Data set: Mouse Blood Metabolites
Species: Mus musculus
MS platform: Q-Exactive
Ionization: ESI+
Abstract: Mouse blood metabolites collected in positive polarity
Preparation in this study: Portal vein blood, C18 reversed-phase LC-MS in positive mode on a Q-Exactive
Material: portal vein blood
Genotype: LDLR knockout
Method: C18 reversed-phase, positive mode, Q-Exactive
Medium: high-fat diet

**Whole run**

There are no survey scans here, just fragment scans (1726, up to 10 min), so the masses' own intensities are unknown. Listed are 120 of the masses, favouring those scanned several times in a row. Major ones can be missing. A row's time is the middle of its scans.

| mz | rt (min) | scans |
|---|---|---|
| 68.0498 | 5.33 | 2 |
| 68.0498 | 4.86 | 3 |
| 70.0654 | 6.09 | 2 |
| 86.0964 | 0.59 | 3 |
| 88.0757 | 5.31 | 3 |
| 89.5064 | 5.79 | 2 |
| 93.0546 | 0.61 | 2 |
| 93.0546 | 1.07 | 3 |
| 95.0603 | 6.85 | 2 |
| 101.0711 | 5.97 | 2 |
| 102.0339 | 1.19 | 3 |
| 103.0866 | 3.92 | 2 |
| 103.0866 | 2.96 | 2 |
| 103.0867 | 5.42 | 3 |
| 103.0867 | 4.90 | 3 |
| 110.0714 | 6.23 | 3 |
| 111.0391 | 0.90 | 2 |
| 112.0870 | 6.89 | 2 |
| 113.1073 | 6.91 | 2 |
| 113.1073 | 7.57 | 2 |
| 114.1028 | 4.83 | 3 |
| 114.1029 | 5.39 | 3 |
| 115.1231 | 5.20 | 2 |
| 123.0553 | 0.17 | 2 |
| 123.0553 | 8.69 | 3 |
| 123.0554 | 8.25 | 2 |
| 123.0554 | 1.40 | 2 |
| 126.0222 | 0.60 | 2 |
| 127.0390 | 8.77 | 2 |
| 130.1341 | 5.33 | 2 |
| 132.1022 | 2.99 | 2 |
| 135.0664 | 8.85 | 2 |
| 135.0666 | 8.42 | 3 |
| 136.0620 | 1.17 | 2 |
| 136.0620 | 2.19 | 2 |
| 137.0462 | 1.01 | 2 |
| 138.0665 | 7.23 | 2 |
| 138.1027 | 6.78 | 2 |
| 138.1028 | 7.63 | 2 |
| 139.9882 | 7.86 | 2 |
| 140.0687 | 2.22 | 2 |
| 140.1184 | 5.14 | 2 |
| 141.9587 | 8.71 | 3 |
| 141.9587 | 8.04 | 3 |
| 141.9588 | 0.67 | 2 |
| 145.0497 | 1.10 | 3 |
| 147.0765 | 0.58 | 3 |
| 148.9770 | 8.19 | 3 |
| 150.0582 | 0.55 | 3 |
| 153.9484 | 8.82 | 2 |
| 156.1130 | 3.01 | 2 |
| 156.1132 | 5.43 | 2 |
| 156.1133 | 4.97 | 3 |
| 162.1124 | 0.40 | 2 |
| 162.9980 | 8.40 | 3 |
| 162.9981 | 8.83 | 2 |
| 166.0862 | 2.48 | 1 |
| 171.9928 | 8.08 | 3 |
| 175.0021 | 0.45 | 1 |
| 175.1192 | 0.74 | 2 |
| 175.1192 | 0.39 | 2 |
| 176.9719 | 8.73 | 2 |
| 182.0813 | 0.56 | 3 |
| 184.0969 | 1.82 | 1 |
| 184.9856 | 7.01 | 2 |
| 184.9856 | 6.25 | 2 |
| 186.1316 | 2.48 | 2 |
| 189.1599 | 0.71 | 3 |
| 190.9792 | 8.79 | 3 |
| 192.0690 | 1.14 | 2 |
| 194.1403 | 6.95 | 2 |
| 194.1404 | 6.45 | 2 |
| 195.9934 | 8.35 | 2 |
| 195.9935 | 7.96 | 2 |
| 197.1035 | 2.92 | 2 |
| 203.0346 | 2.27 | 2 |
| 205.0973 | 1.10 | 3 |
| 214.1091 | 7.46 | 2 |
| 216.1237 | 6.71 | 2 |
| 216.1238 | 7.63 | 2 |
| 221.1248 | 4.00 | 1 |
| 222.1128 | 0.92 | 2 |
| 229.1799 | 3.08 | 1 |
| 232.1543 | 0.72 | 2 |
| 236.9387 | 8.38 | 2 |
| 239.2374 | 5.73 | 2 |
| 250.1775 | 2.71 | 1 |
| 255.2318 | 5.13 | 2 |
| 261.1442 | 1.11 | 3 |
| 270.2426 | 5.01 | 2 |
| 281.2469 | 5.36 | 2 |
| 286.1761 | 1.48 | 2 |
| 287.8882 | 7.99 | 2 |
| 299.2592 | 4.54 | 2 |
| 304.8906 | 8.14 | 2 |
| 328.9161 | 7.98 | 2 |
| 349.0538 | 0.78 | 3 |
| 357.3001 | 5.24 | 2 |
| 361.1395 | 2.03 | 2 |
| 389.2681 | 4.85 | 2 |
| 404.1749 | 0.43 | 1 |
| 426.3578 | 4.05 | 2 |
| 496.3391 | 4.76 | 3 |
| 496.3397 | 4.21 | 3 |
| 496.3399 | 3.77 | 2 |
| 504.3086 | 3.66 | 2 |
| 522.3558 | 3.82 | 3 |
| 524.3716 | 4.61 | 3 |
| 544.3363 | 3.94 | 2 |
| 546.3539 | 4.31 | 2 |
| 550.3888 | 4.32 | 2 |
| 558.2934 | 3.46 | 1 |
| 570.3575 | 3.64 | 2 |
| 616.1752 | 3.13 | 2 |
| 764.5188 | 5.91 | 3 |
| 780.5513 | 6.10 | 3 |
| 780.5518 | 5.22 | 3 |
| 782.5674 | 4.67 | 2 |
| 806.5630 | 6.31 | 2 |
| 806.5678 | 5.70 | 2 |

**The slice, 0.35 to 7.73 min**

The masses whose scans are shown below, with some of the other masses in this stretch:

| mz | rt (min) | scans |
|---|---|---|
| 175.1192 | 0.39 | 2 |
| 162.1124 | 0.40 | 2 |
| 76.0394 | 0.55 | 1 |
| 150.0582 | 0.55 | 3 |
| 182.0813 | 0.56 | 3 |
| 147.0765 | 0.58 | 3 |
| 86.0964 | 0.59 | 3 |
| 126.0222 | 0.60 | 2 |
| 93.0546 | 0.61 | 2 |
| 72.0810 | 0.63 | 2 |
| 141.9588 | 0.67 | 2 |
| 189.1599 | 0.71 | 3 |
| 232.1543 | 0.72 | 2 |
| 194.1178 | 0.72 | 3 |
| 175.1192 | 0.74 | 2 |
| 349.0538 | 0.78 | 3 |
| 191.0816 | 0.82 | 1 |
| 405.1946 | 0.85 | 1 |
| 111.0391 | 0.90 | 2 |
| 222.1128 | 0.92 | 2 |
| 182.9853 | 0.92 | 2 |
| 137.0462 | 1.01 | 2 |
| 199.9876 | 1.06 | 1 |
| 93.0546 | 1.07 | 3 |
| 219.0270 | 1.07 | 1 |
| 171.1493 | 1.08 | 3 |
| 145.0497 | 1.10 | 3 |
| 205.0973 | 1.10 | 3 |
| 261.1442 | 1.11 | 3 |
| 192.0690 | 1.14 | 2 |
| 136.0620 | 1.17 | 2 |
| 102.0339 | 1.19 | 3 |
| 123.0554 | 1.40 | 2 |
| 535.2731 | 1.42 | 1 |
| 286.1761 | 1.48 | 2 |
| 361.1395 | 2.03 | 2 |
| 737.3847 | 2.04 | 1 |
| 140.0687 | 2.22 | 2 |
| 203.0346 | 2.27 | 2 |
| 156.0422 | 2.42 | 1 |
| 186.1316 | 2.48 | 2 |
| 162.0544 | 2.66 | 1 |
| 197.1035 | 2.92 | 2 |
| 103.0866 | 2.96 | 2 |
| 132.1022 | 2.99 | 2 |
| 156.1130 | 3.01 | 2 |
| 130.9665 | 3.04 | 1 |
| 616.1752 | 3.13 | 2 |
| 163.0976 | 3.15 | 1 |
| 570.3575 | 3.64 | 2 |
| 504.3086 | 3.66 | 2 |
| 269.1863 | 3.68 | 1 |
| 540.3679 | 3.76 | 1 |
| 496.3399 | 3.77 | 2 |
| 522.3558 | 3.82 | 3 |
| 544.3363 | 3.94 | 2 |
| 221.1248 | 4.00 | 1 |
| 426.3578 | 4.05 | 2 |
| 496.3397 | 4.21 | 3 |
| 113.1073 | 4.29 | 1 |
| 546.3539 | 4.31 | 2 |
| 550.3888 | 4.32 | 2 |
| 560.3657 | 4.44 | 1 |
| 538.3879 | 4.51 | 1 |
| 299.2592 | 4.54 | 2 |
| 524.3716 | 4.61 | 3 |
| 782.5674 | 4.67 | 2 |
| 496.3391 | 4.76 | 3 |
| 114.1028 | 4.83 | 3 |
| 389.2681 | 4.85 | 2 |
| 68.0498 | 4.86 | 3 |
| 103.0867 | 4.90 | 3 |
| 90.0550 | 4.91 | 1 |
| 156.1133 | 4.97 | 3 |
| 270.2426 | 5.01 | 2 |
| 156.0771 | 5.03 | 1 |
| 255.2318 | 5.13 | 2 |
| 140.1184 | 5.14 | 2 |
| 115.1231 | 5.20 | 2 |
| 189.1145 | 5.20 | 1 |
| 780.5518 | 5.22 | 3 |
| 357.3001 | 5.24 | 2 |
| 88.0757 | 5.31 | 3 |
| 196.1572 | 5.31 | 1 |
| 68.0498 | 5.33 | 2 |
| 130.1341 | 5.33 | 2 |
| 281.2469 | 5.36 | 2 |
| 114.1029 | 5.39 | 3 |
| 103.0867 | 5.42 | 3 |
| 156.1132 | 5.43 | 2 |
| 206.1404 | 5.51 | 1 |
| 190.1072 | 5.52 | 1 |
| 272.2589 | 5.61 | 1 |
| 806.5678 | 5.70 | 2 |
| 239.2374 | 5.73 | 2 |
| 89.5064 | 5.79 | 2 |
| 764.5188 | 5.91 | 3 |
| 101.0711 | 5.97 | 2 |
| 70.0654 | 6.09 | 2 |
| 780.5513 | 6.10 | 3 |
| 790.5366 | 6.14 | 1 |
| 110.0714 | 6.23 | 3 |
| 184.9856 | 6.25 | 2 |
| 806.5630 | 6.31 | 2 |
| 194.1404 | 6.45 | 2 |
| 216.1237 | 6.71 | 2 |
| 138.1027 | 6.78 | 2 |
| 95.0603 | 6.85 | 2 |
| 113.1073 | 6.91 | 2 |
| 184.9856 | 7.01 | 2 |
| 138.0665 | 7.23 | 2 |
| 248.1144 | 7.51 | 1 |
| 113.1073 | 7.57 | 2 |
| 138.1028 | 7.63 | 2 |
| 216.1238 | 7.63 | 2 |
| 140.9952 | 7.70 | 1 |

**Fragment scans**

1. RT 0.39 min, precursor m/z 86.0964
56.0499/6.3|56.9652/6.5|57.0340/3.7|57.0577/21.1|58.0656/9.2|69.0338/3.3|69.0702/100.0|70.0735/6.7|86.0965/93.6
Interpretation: C5H12N+; most likely C5H11N as [M+H]+. No structure assigned. Estimated probability 0.81.
Peak assignments:
- m/z 56.0499 C3H6N+ (loss of C2H6)
- m/z 58.0656 C3H8N+ (loss of C2H4)
- m/z 69.0702 C5H9+ (loss of NH3)
- m/z 86.0965 C5H12N+ (precursor)

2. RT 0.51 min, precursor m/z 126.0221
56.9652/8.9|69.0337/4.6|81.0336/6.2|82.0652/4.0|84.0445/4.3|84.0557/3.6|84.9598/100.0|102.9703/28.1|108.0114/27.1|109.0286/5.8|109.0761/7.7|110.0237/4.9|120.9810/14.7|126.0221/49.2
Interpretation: Composition C2H8NO3S+; not identified further. Some main peaks are unassigned, so the spectrum may be mixed.

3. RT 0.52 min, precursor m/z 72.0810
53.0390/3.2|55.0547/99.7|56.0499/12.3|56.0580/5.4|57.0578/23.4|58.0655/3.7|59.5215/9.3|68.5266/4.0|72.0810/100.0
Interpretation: Ion formula probably C4H10N+. May be an in-source fragment. Estimated probability 0.87.
Peak assignments:
- m/z 55.0547 C4H7+ (loss of NH3)
- m/z 56.0499 C3H6N+ (loss of CH4)
- m/z 72.0810 C4H10N+ (precursor)

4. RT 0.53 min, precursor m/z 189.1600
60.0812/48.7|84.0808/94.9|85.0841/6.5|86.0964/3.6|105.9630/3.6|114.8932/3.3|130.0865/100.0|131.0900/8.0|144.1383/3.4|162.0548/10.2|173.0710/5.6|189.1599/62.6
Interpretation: Neutral formula C9H20N2O2 ([M+H]+); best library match Nepsilon,nepsilon,nepsilon-trimethyllysine, SMILES C[N+](C)(C)CCCCC(N)C(=O)[O-]. Belongs to Carboxylic acids and derivatives.
Peak assignments:
- m/z 60.0812 C3H10N+ protonated trimethylamine
- m/z 84.0808 C5H10N+
- m/z 86.0964 C5H12N+
- m/z 130.0865 C6H12NO2+ (loss of C3H9N)
- m/z 144.1383 C8H18NO+ (loss of CH3NO)
- m/z 189.1599 C9H21N2O2+ (precursor)

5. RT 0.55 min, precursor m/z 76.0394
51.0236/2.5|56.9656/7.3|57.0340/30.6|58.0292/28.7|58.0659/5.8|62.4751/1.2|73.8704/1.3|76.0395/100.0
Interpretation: Composition C2H6NO2+; not identified further.

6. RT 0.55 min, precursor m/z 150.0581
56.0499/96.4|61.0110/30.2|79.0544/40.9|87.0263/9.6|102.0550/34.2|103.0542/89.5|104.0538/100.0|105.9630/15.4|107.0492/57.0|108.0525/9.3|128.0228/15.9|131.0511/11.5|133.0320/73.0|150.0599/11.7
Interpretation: Likely Methionine, CSCCC(N)C(=O)O (C5H11NO2S, [M+H]+). Estimated probability 0.84. Likely class: Carboxylic acids and derivatives.
Peak assignments:
- m/z 56.0499 C3H6N+ (loss of C2H6O2S)
- m/z 61.0110 C2H5S+ (loss of C3H7NO2)
- m/z 87.0263 C4H7S+ (loss of CH5NO2)
- m/z 102.0550 C4H8NO2+ (loss of CH4S)
- m/z 104.0538 C4H10NS+ (loss of CH2O2)
- m/z 133.0320 C5H9O2S+ (loss of NH3)
- m/z 150.0599 C5H12NO2S+ (precursor)
Structure candidates for C5H11NO2S [M+H]+, most likely first:
- 84% Methionine, CSCCC(N)C(=O)O
- 16% not listed

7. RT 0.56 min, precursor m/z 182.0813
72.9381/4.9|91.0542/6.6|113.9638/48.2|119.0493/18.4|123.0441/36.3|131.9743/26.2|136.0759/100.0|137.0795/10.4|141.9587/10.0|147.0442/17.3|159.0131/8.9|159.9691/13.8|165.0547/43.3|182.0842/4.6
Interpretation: C9H11NO3, seen as [M+H]+; assigned to Tyrosine, NC(Cc1ccc(O)cc1)C(=O)O. Estimated probability 0.93. Likely class: Carboxylic acids and derivatives.
Peak assignments:
- m/z 91.0542 C7H7+ benzyl/tropylium
- m/z 119.0493 C8H7O+ (loss of CH5NO2)
- m/z 123.0441 C7H7O2+ (loss of C2H5NO)
- m/z 136.0759 C8H10NO+ tyrosine immonium
- m/z 147.0442 C9H7O2+ (loss of H2O + NH3)
- m/z 165.0547 C9H9O3+ (loss of NH3)
Structure candidates for C9H11NO3 [M+H]+, most likely first:
- 93% Tyrosine, NC(Cc1ccc(O)cc1)C(=O)O
- 7% not listed

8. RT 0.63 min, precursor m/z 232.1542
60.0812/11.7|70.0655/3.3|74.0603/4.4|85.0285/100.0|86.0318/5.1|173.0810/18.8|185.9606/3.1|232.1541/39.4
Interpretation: Lipid CAR 4:0 (C11H21NO4, [M+H]+), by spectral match. Class: acylcarnitine.
Peak assignments:
- m/z 60.0812 C3H10N+
- m/z 85.0285 C4H5O2+
- m/z 173.0810 C8H13O4+ (loss of C3H9N)
- m/z 232.1541 C11H22NO4+ (precursor)

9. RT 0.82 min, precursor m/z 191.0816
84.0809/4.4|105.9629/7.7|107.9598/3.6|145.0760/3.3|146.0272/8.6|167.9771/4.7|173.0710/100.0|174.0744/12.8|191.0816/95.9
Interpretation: C10H11N2O2+; most likely C10H10N2O2 as [M+H]+. No structure assigned. Estimated probability 0.95.
Peak assignments:
- m/z 173.0710 C10H9N2O+ (loss of H2O)
- m/z 191.0816 C10H11N2O2+ (precursor)
Structure candidates for C10H10N2O2 [M+H]+, most likely first:
- 25% Procodazole, O=C(O)CCc1nc2ccccc2[nH]1
- 3% 2-[(1S)-1-hydroxyethyl]-1H-quinazolin-4-one, CC(O)c1nc(O)c2ccccc2n1
- 72% not listed

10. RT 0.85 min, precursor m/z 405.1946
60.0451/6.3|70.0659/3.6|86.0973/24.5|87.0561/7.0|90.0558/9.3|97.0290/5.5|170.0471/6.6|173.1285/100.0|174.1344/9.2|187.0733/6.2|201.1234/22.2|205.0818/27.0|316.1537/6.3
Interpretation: C16H29N4O8+; most likely C16H28N4O8 as [M+H]+. No structure assigned. Estimated probability 1.00. Likely class: Polypeptides.
Peak assignments:
- m/z 60.0451 C2H6NO+
- m/z 86.0973 C5H12N+
- m/z 87.0561 C3H7N2O+
- m/z 90.0558 C3H8NO2+
- m/z 97.0290 C5H5O2+
- m/z 173.1285 C8H17N2O2+
- m/z 201.1234 C9H17N2O3+
- m/z 205.0818 C7H13N2O5+
Structure candidates for C16H28N4O8 [M+H]+, most likely first:
- 17% CC(C)CC(NC(=O)C(N)CO)C(=O)NC(CC(=O)O)C(=O)NC(C)C(=O)O (in silico)
- 83% not listed

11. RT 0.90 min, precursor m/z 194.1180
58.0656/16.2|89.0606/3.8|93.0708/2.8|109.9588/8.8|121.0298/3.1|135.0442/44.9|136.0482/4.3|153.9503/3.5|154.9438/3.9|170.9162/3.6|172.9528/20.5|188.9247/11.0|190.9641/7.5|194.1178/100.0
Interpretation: Composition C11H16NO2+; not identified further. Estimated probability 0.99.
Peak assignments:
- m/z 58.0656 C3H8N+
- m/z 93.0708 C7H9+
- m/z 135.0442 C8H7O2+ (loss of C3H9N)
- m/z 194.1178 C11H16NO2+ (precursor)

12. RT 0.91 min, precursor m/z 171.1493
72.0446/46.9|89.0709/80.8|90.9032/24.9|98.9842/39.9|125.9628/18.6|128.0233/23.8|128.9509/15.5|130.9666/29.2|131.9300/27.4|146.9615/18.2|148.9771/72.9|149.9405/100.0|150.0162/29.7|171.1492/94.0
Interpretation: Composition C9H19N2O+; not identified further. A better scan would help confirm this. Some main peaks are unassigned, so the spectrum may be mixed.

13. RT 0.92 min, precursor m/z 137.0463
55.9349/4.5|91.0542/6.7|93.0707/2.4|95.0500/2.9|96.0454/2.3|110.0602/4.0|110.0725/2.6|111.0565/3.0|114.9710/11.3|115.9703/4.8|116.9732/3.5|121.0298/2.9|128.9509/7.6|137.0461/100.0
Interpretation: Ion formula probably C5H5N4O+. A better scan would help confirm this.

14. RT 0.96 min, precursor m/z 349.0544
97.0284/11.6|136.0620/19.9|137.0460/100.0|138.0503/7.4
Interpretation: Tentatively Inosine-5'-monophosphate, O=c1nc[nH]c2c1ncn2C1OC(COP(=O)(O)O)C(O)C1O (C10H13N4O8P, [M+H]+). Estimated probability 0.68. Likely class: Purine nucleotides.
Peak assignments:
- m/z 97.0284 C5H5O2+
- m/z 137.0460 C5H5N4O+
Structure candidates for C10H13N4O8P [M+H]+, most likely first:
- 68% Inosine-5'-monophosphate, O=c1nc[nH]c2c1ncn2C1OC(COP(=O)(O)O)C(O)C1O
- 32% not listed

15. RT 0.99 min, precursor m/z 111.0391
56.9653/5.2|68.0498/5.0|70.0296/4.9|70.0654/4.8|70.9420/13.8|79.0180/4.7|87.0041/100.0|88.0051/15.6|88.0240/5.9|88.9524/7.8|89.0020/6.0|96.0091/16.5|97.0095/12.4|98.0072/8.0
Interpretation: Unassigned.

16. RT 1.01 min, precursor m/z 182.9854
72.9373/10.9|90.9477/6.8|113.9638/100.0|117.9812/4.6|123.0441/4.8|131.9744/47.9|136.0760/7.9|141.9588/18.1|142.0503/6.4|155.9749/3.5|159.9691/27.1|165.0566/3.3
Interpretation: Likely inorganic or metal-containing ion. Estimated probability 0.80.

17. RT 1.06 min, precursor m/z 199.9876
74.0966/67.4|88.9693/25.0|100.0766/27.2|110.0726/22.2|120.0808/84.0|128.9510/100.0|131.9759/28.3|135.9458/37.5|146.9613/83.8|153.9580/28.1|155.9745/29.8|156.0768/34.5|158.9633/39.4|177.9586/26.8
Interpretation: Likely inorganic or metal-containing ion. Estimated probability 0.80.

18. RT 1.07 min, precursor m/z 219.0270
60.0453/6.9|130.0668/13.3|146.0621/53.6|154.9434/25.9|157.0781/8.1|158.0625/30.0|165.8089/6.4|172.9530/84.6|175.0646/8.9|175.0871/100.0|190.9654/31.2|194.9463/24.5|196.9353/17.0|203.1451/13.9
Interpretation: Fragments with one fitting formula: 60.0453 C2H6NO+.

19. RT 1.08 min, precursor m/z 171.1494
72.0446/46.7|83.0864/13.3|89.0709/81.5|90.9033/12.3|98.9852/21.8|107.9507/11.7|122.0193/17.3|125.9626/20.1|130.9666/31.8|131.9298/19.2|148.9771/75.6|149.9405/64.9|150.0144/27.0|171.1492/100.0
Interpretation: Ion formula probably C9H19N2O+. A better scan would help confirm this. Some main peaks are unassigned, so the spectrum may be mixed.

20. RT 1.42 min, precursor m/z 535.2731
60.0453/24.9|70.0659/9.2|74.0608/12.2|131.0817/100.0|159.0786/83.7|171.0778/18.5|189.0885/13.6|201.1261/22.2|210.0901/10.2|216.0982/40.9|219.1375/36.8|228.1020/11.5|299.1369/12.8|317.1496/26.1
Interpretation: Fragments with one fitting formula: 74.0608 C3H8NO+, 70.0659 C4H8N+, 60.0453 C2H6NO+.

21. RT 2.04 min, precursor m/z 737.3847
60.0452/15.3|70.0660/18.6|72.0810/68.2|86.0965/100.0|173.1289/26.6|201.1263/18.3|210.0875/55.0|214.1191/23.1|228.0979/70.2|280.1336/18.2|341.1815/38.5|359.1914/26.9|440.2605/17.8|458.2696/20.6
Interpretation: Fragments with one fitting formula: 86.0965 C5H12N+, 72.0810 C4H10N+, 70.0660 C4H8N+, 60.0452 C2H6NO+. Often a marker: 86.0965 (leucine or isoleucine immonium), 70.0660 (proline immonium); isomers are possible.

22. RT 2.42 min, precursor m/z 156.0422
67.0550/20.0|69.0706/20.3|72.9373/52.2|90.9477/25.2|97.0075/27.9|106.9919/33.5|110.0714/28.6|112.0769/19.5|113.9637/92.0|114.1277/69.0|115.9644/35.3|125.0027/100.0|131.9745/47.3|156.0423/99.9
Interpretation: Unknown.

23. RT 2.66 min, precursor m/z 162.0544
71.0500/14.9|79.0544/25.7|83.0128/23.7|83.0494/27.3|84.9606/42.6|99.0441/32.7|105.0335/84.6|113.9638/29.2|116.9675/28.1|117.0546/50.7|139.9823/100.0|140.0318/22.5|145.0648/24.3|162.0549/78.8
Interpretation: Composition C9H8NO2+; not identified further. May be an in-source fragment.

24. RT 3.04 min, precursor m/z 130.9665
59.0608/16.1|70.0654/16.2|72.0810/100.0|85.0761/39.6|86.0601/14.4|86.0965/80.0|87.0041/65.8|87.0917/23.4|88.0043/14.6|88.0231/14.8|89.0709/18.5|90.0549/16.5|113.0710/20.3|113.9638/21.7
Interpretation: No confident match or formula.

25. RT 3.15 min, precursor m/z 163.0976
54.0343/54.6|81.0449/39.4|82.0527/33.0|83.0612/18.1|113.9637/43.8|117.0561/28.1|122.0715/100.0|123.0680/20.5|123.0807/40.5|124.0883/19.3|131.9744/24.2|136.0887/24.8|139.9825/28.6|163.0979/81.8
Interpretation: Composition C8H11N4+; not identified further.

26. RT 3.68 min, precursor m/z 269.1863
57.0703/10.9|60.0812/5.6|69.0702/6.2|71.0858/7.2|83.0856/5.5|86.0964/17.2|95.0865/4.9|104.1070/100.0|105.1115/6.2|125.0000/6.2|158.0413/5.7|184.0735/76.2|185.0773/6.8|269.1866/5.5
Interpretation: Fragments with one fitting formula: 104.1070 C5H14NO+, 86.0964 C5H12N+, 83.0856 C6H11+, 71.0858 C5H11+, 69.0702 C5H9+, 60.0812 C3H10N+, 57.0703 C4H9+. Often a marker: 104.1070 (choline); isomers are possible.

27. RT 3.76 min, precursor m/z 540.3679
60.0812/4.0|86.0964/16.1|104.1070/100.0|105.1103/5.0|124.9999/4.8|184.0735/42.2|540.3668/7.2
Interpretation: C26H55NO8P+; most likely C26H54NO8P as [M+H]+. No structure assigned. Estimated probability 0.94. Likely class: Glycerophospholipids.
Peak assignments:
- m/z 86.0964 C5H12N+
- m/z 104.1070 C5H14NO+
- m/z 124.9999 C2H6O4P+
- m/z 184.0735 C5H15NO4P+
- m/z 540.3668 C26H55NO8P+ (precursor)

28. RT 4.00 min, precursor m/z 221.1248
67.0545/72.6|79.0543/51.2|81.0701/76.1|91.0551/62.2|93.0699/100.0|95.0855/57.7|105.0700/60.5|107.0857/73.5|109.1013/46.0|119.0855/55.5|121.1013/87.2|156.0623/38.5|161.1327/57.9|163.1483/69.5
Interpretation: Fragments with one fitting formula: 161.1327 C12H17+, 121.1013 C9H13+, 109.1013 C8H13+, 107.0857 C8H11+, 95.0855 C7H11+, 93.0699 C7H9+, 81.0701 C6H9+, 79.0543 C6H7+, 67.0545 C5H7+.

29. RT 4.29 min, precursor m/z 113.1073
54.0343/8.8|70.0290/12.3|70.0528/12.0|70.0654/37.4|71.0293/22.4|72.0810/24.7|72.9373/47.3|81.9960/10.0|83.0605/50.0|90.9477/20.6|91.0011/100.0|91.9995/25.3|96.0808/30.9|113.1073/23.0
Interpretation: C6H13N2+; most likely C6H12N2 as [M+H]+. No structure assigned.

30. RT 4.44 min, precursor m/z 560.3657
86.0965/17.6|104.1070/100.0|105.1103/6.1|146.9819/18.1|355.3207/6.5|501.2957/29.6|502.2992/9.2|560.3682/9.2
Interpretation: Tentatively the lipid LPC 19:0 (C27H56NO7P, [M+Na]+). Estimated probability 0.50.
Peak assignments:
- m/z 86.0965 C5H12N+
- m/z 104.1070 C5H14NO+
- m/z 146.9819 C2H5NaO4P+
- m/z 355.3207 C22H43O3+
- m/z 501.2957 C24H47NaO7P+ (loss of C3H9N)
- m/z 560.3682 C27H56NNaO7P+ (precursor)

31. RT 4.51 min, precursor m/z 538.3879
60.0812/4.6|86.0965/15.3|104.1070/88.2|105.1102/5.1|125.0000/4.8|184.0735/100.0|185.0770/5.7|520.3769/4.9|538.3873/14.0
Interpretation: Elutes with scan 30, and together they fit one molecule, C27H56NO7P, as [M+Na]+ there and [M+H]+ here. Fragments are those of a lysophosphatidylcholine. Mass fits LPC 19:0, C27H56NO7P, as [M+H]+.
Peak assignments:
- m/z 60.0812 C3H10N+
- m/z 86.0965 C5H12N+
- m/z 104.1070 C5H14NO+
- m/z 125.0000 C2H6O4P+
- m/z 184.0735 C5H15NO4P+
- m/z 520.3769 C27H55NO6P+ (loss of H2O)
- m/z 538.3873 C27H57NO7P+ (precursor)

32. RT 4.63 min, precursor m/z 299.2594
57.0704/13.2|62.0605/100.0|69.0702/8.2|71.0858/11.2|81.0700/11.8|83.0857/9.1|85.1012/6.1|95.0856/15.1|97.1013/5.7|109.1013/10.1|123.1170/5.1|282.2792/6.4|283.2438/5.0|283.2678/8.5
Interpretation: Composition C18H35O3+; not identified further. Some main peaks are unassigned, so the spectrum may be mixed.

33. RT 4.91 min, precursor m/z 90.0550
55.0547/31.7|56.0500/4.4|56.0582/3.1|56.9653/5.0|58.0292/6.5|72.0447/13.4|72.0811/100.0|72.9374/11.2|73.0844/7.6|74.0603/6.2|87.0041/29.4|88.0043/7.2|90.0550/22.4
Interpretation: Ion formula probably C3H8NO2+. This spectrum alone may not be enough to confirm it. Some main peaks are unassigned, so the spectrum may be mixed.

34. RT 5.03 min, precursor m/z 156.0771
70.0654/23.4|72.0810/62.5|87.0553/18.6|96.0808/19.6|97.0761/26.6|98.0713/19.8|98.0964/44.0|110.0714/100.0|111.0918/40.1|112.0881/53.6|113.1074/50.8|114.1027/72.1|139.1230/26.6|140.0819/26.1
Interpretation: Tentatively histidine, NC(Cc1c[nH]cn1)C(=O)O (C6H9N3O2, [M+H]+).

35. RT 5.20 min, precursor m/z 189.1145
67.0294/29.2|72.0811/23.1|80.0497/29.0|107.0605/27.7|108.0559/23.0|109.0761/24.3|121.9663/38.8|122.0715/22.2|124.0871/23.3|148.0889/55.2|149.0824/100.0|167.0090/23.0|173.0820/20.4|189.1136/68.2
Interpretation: Composition C10H13N4+; not identified further. A better scan would help confirm this. Estimated probability 0.91.
Peak assignments:
- m/z 67.0294 C3H3N2+
- m/z 72.0811 C4H10N+
- m/z 80.0497 C5H6N+
- m/z 107.0605 C6H7N2+ (loss of C4H6N2)
- m/z 108.0559 C5H6N3+ (loss of C5H7N)
- m/z 109.0761 C6H9N2+ (loss of C4H4N2)
- m/z 122.0715 C6H8N3+ (loss of C4H5N)
- m/z 124.0871 C6H10N3+ (loss of C4H3N)
- m/z 149.0824 C7H9N4+ (loss of C3H4)
- m/z 173.0820 C9H9N4+ (loss of CH4)
- m/z 189.1136 C10H13N4+ (precursor)

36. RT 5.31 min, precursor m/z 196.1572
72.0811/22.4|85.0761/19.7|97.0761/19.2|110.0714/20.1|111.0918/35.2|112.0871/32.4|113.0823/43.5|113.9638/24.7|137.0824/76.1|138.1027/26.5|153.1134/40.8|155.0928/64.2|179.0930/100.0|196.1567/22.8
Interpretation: Ion formula probably C9H18N5+. Estimated probability 0.88.
Peak assignments:
- m/z 72.0811 C4H10N+
- m/z 85.0761 C4H9N2+
- m/z 97.0761 C5H9N2+ (loss of C4H9N3)
- m/z 110.0714 C5H8N3+ (loss of C4H10N2)
- m/z 111.0918 C6H11N2+ (loss of C3H7N3)
- m/z 112.0871 C5H10N3+ (loss of C4H8N2)
- m/z 113.0823 C4H9N4+ (loss of C5H9N)
- m/z 137.0824 C6H9N4+ (loss of C3H9N)
- m/z 138.1027 C7H12N3+ (loss of C2H6N2)
- m/z 153.1134 C7H13N4+ (loss of C2H5N)
- m/z 196.1567 C9H18N5+ (precursor)

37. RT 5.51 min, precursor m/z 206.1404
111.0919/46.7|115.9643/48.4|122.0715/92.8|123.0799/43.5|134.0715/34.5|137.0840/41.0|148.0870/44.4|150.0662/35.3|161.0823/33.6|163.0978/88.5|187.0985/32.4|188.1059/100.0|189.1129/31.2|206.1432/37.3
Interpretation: Ion formula probably C10H16N5+. Another ion of the same compound would help confirm this. Estimated probability 0.70.
Peak assignments:
- m/z 111.0919 C6H11N2+ (loss of C4H5N3)
- m/z 122.0715 C6H8N3+ (loss of C4H8N2)
- m/z 123.0799 C6H9N3+•
- m/z 134.0715 C7H8N3+ (loss of C3H8N2)
- m/z 148.0870 C8H10N3+ (loss of C2H6N2)
- m/z 161.0823 C8H9N4+ (loss of C2H7N)
- m/z 163.0978 C8H11N4+ (loss of C2H5N)
- m/z 188.1059 C10H12N4+•
- m/z 189.1129 C10H13N4+ (loss of NH3)

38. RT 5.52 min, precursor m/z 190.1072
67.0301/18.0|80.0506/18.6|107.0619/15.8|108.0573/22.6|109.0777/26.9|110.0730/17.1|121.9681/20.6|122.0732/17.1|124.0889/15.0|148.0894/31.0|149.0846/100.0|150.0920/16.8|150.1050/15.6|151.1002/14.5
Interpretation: Ion formula probably C9H12N5+. A better scan would help confirm this. Some main peaks are unassigned, so the spectrum may be mixed.

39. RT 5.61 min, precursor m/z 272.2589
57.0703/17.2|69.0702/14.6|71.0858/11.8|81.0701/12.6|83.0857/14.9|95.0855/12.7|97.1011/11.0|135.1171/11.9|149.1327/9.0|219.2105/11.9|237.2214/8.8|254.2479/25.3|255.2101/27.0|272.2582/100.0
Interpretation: Composition C16H34NO2+; not identified further. Estimated probability 0.99.
Peak assignments:
- m/z 57.0703 C4H9+
- m/z 69.0702 C5H9+
- m/z 71.0858 C5H11+
- m/z 81.0701 C6H9+
- m/z 83.0857 C6H11+
- m/z 95.0855 C7H11+
- m/z 97.1011 C7H13+
- m/z 135.1171 C10H15+
- m/z 149.1327 C11H17+
- m/z 219.2105 C16H27+ (loss of 2 H2O + NH3)
- m/z 237.2214 C16H29O+ (loss of H2O + NH3)
- m/z 254.2479 C16H32NO+ (loss of H2O)
- m/z 272.2582 C16H34NO2+ (precursor)
Structure candidates for C16H33NO2 [M+H]+, most likely first:
- 39% 16-aminohexadecanoic acid, NCCCCCCCCCCCCCCCC(=O)O
- 61% not listed

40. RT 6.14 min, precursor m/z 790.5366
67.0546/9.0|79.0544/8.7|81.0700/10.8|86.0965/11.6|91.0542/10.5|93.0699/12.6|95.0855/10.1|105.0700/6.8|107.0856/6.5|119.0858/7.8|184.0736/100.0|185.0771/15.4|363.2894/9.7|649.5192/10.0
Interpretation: Ion formula probably C45H77NO8P+. Estimated probability 0.86. Likely class: Glycerophospholipids.
Peak assignments:
- m/z 67.0546 C5H7+
- m/z 79.0544 C6H7+
- m/z 81.0700 C6H9+
- m/z 86.0965 C5H12N+
- m/z 91.0542 C7H7+
- m/z 93.0699 C7H9+
- m/z 95.0855 C7H11+
- m/z 105.0700 C8H9+
- m/z 107.0856 C8H11+
- m/z 119.0858 C9H11+
- m/z 184.0736 C5H15NO4P+
- m/z 363.2894 C23H39O3+
- m/z 649.5192 C43H69O4+

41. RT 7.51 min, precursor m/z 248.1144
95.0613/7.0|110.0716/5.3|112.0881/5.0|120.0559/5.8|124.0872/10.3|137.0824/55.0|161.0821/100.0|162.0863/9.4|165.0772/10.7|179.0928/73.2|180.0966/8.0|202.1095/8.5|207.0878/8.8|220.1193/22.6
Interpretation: Ion formula probably C11H14N5O2+. Estimated probability 0.61.
Peak assignments:
- m/z 95.0613 C5H7N2+
- m/z 110.0716 C5H8N3+
- m/z 120.0559 C6H6N3+
- m/z 124.0872 C6H10N3+
- m/z 137.0824 C6H9N4+
- m/z 161.0821 C8H9N4+ (loss of C3H5NO2)
- m/z 165.0772 C7H9N4O+ (loss of C4H5NO)
- m/z 179.0928 C8H11N4O+ (loss of C3H3NO)
- m/z 202.1095 C10H12N5+ (loss of CH2O2)
- m/z 207.0878 C9H11N4O2+ (loss of C2H3N)
- m/z 220.1193 C10H14N5O+ (loss of CO)

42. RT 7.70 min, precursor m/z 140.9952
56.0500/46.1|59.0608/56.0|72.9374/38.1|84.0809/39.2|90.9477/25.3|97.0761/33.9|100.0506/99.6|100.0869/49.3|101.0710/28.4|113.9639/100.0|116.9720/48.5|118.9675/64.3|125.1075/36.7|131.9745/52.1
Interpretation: Not annotated.

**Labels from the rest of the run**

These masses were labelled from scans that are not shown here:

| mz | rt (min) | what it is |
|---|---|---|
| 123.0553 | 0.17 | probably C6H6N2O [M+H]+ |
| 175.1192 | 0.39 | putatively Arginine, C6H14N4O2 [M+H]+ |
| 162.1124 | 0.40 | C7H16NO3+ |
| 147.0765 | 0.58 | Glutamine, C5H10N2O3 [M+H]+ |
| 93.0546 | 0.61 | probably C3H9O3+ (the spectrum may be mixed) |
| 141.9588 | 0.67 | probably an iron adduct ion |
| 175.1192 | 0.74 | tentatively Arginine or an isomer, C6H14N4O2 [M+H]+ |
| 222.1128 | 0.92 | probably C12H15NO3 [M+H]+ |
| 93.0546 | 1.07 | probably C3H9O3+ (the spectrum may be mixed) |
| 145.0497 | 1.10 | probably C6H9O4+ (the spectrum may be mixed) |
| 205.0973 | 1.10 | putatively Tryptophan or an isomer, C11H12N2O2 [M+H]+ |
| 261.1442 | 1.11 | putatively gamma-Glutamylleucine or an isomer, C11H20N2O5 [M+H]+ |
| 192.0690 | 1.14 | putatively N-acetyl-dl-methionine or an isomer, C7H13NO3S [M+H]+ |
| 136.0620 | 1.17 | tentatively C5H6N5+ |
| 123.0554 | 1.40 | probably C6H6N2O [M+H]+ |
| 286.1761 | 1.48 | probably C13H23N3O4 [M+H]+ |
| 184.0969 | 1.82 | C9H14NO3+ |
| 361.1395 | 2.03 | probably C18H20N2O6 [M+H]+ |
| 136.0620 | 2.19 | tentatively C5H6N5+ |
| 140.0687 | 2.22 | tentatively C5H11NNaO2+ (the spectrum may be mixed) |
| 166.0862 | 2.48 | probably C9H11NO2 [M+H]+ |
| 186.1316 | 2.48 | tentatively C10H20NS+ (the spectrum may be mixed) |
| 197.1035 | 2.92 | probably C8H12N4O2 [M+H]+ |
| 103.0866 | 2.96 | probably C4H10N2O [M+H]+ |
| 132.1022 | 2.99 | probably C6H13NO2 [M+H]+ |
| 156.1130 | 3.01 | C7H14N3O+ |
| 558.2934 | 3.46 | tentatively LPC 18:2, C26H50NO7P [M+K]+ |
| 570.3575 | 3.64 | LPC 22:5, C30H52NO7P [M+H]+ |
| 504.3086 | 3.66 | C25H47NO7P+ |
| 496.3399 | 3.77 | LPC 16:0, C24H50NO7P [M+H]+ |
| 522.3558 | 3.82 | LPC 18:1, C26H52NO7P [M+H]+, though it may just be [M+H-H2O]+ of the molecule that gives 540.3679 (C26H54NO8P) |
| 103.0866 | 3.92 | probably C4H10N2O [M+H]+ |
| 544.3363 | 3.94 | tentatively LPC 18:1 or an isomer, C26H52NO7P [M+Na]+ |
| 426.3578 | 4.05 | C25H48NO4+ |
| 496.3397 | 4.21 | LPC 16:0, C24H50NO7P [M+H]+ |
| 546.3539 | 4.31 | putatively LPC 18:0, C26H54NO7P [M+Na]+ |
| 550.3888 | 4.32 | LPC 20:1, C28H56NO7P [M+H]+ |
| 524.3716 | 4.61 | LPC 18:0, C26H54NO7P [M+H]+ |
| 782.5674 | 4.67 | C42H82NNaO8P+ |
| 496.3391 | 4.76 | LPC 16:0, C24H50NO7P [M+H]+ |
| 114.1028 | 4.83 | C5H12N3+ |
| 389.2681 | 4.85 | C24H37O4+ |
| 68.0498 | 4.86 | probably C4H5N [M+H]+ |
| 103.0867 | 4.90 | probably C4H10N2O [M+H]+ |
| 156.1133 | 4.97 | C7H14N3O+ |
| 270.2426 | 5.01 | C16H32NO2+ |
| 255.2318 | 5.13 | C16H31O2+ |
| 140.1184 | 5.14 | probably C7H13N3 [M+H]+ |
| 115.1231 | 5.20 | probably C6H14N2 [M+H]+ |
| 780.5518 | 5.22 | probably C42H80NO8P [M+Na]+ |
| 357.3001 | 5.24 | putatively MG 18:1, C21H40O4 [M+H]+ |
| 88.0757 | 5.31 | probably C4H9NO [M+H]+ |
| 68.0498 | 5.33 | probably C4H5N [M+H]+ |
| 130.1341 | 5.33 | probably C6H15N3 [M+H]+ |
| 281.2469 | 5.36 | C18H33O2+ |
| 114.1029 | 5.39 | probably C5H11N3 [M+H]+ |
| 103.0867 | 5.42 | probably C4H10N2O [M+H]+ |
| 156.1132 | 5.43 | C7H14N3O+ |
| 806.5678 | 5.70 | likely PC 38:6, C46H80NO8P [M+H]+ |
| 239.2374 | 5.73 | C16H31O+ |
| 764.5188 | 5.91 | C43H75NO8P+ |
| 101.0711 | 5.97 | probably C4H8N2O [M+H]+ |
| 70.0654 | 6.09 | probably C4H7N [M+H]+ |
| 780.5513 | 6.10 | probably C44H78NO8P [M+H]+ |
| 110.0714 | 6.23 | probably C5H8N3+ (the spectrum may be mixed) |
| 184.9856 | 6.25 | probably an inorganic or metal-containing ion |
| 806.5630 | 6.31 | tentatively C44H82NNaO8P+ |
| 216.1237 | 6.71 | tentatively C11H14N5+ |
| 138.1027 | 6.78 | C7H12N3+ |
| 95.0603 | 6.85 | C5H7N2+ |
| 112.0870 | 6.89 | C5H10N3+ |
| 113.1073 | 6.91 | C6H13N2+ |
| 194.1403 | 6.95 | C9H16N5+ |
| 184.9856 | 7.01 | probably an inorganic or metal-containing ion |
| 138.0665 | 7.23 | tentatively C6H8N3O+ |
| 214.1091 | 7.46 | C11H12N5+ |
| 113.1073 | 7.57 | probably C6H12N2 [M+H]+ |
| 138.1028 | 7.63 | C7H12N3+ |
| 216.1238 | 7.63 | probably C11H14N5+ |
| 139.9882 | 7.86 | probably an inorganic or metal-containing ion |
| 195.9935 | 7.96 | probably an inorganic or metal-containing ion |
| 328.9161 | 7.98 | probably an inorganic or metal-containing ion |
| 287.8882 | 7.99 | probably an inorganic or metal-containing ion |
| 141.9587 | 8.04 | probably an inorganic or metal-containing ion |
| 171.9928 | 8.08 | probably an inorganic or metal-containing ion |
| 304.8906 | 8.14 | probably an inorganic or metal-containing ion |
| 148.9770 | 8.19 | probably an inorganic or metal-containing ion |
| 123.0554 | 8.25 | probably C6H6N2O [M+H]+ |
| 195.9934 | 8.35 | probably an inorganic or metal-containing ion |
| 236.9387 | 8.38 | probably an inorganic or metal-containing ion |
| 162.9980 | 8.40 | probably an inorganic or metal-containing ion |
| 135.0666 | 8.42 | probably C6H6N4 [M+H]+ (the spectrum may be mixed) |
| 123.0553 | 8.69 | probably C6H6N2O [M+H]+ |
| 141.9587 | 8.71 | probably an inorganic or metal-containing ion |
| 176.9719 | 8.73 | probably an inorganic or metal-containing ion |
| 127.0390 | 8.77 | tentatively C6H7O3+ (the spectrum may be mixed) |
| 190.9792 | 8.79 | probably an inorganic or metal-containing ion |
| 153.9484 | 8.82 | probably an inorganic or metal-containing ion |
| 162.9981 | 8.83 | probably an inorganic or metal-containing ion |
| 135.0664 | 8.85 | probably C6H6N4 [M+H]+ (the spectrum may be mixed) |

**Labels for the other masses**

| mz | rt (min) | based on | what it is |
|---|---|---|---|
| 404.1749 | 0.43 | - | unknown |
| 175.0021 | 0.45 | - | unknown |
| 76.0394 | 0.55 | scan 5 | probably C2H6NO2+ |
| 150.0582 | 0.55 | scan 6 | likely Methionine, C5H11NO2S [M+H]+ |
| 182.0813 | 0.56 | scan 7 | Tyrosine, C9H11NO3 [M+H]+ |
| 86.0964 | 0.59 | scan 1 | probably C5H11N [M+H]+ |
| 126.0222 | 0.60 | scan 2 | probably C2H8NO3S+ (the spectrum may be mixed) |
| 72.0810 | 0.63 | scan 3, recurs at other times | tentatively C4H10N+ (perhaps background, or a peak's tail) |
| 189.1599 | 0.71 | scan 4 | putatively Nepsilon,nepsilon,nepsilon-trimethyllysine, C9H20N2O2 [M+H]+ |
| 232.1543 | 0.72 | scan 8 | putatively CAR 4:0, C11H21NO4 [M+H]+ |
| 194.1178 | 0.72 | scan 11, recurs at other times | C11H16NO2+ (perhaps background, or a peak's tail) |
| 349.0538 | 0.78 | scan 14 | tentatively Inosine-5'-monophosphate, C10H13N4O8P [M+H]+ |
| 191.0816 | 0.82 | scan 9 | probably C10H10N2O2 [M+H]+ |
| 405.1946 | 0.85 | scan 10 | probably C16H28N4O8 [M+H]+ |
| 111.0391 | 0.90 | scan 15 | unknown |
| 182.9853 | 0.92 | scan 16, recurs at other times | probably an inorganic or metal-containing ion (perhaps background, or a peak's tail) |
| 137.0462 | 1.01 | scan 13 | tentatively C5H5N4O+ |
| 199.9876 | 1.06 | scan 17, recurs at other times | probably an inorganic or metal-containing ion (perhaps background, or a peak's tail) |
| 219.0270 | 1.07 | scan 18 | unknown |
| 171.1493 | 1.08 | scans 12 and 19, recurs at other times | probably C9H19N2O+ (the spectrum may be mixed) (perhaps background, or a peak's tail) |
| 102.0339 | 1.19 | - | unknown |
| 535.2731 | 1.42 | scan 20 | unknown |
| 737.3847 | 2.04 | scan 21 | unknown |
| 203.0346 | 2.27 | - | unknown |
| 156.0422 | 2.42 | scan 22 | unknown |
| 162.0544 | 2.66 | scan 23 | probably C9H8NO2+ |
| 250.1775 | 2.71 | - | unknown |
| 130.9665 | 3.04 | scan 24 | unknown |
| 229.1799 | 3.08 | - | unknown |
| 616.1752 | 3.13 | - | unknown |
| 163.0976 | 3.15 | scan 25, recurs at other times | probably C8H11N4+ (perhaps background, or a peak's tail) |
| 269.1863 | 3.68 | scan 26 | unknown |
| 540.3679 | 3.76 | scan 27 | probably C26H54NO8P [M+H]+ |
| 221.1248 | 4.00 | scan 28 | unknown |
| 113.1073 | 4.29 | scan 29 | probably C6H12N2 [M+H]+ |
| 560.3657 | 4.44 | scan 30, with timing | probably [M+Na]+ of the molecule that gives 538.3879 (LPC 19:0) |
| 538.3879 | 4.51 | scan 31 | LPC 19:0, C27H56NO7P [M+H]+ |
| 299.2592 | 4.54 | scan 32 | probably C18H35O3+ (the spectrum may be mixed) |
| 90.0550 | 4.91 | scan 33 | tentatively C3H8NO2+ (the spectrum may be mixed) |
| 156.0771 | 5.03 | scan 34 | tentatively histidine, C6H9N3O2 [M+H]+ |
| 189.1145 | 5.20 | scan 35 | probably C10H13N4+ |
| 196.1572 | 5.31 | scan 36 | tentatively C9H18N5+ |
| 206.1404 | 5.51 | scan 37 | tentatively C10H16N5+ |
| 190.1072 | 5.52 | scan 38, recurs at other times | tentatively C9H12N5+ (the spectrum may be mixed) (perhaps background, or a peak's tail) |
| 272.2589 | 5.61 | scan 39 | C16H34NO2+ |
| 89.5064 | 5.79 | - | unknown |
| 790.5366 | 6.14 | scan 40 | tentatively C45H77NO8P+ |
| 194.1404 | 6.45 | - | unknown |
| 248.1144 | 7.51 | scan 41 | tentatively C11H14N5O2+ |
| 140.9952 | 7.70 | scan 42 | unknown |

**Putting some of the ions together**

- At 4.51 min, 2 masses probably come from one molecule, LPC 19:0 (C27H56NO7P): 538.3879 [M+H]+ and 560.3657 [M+Na]+.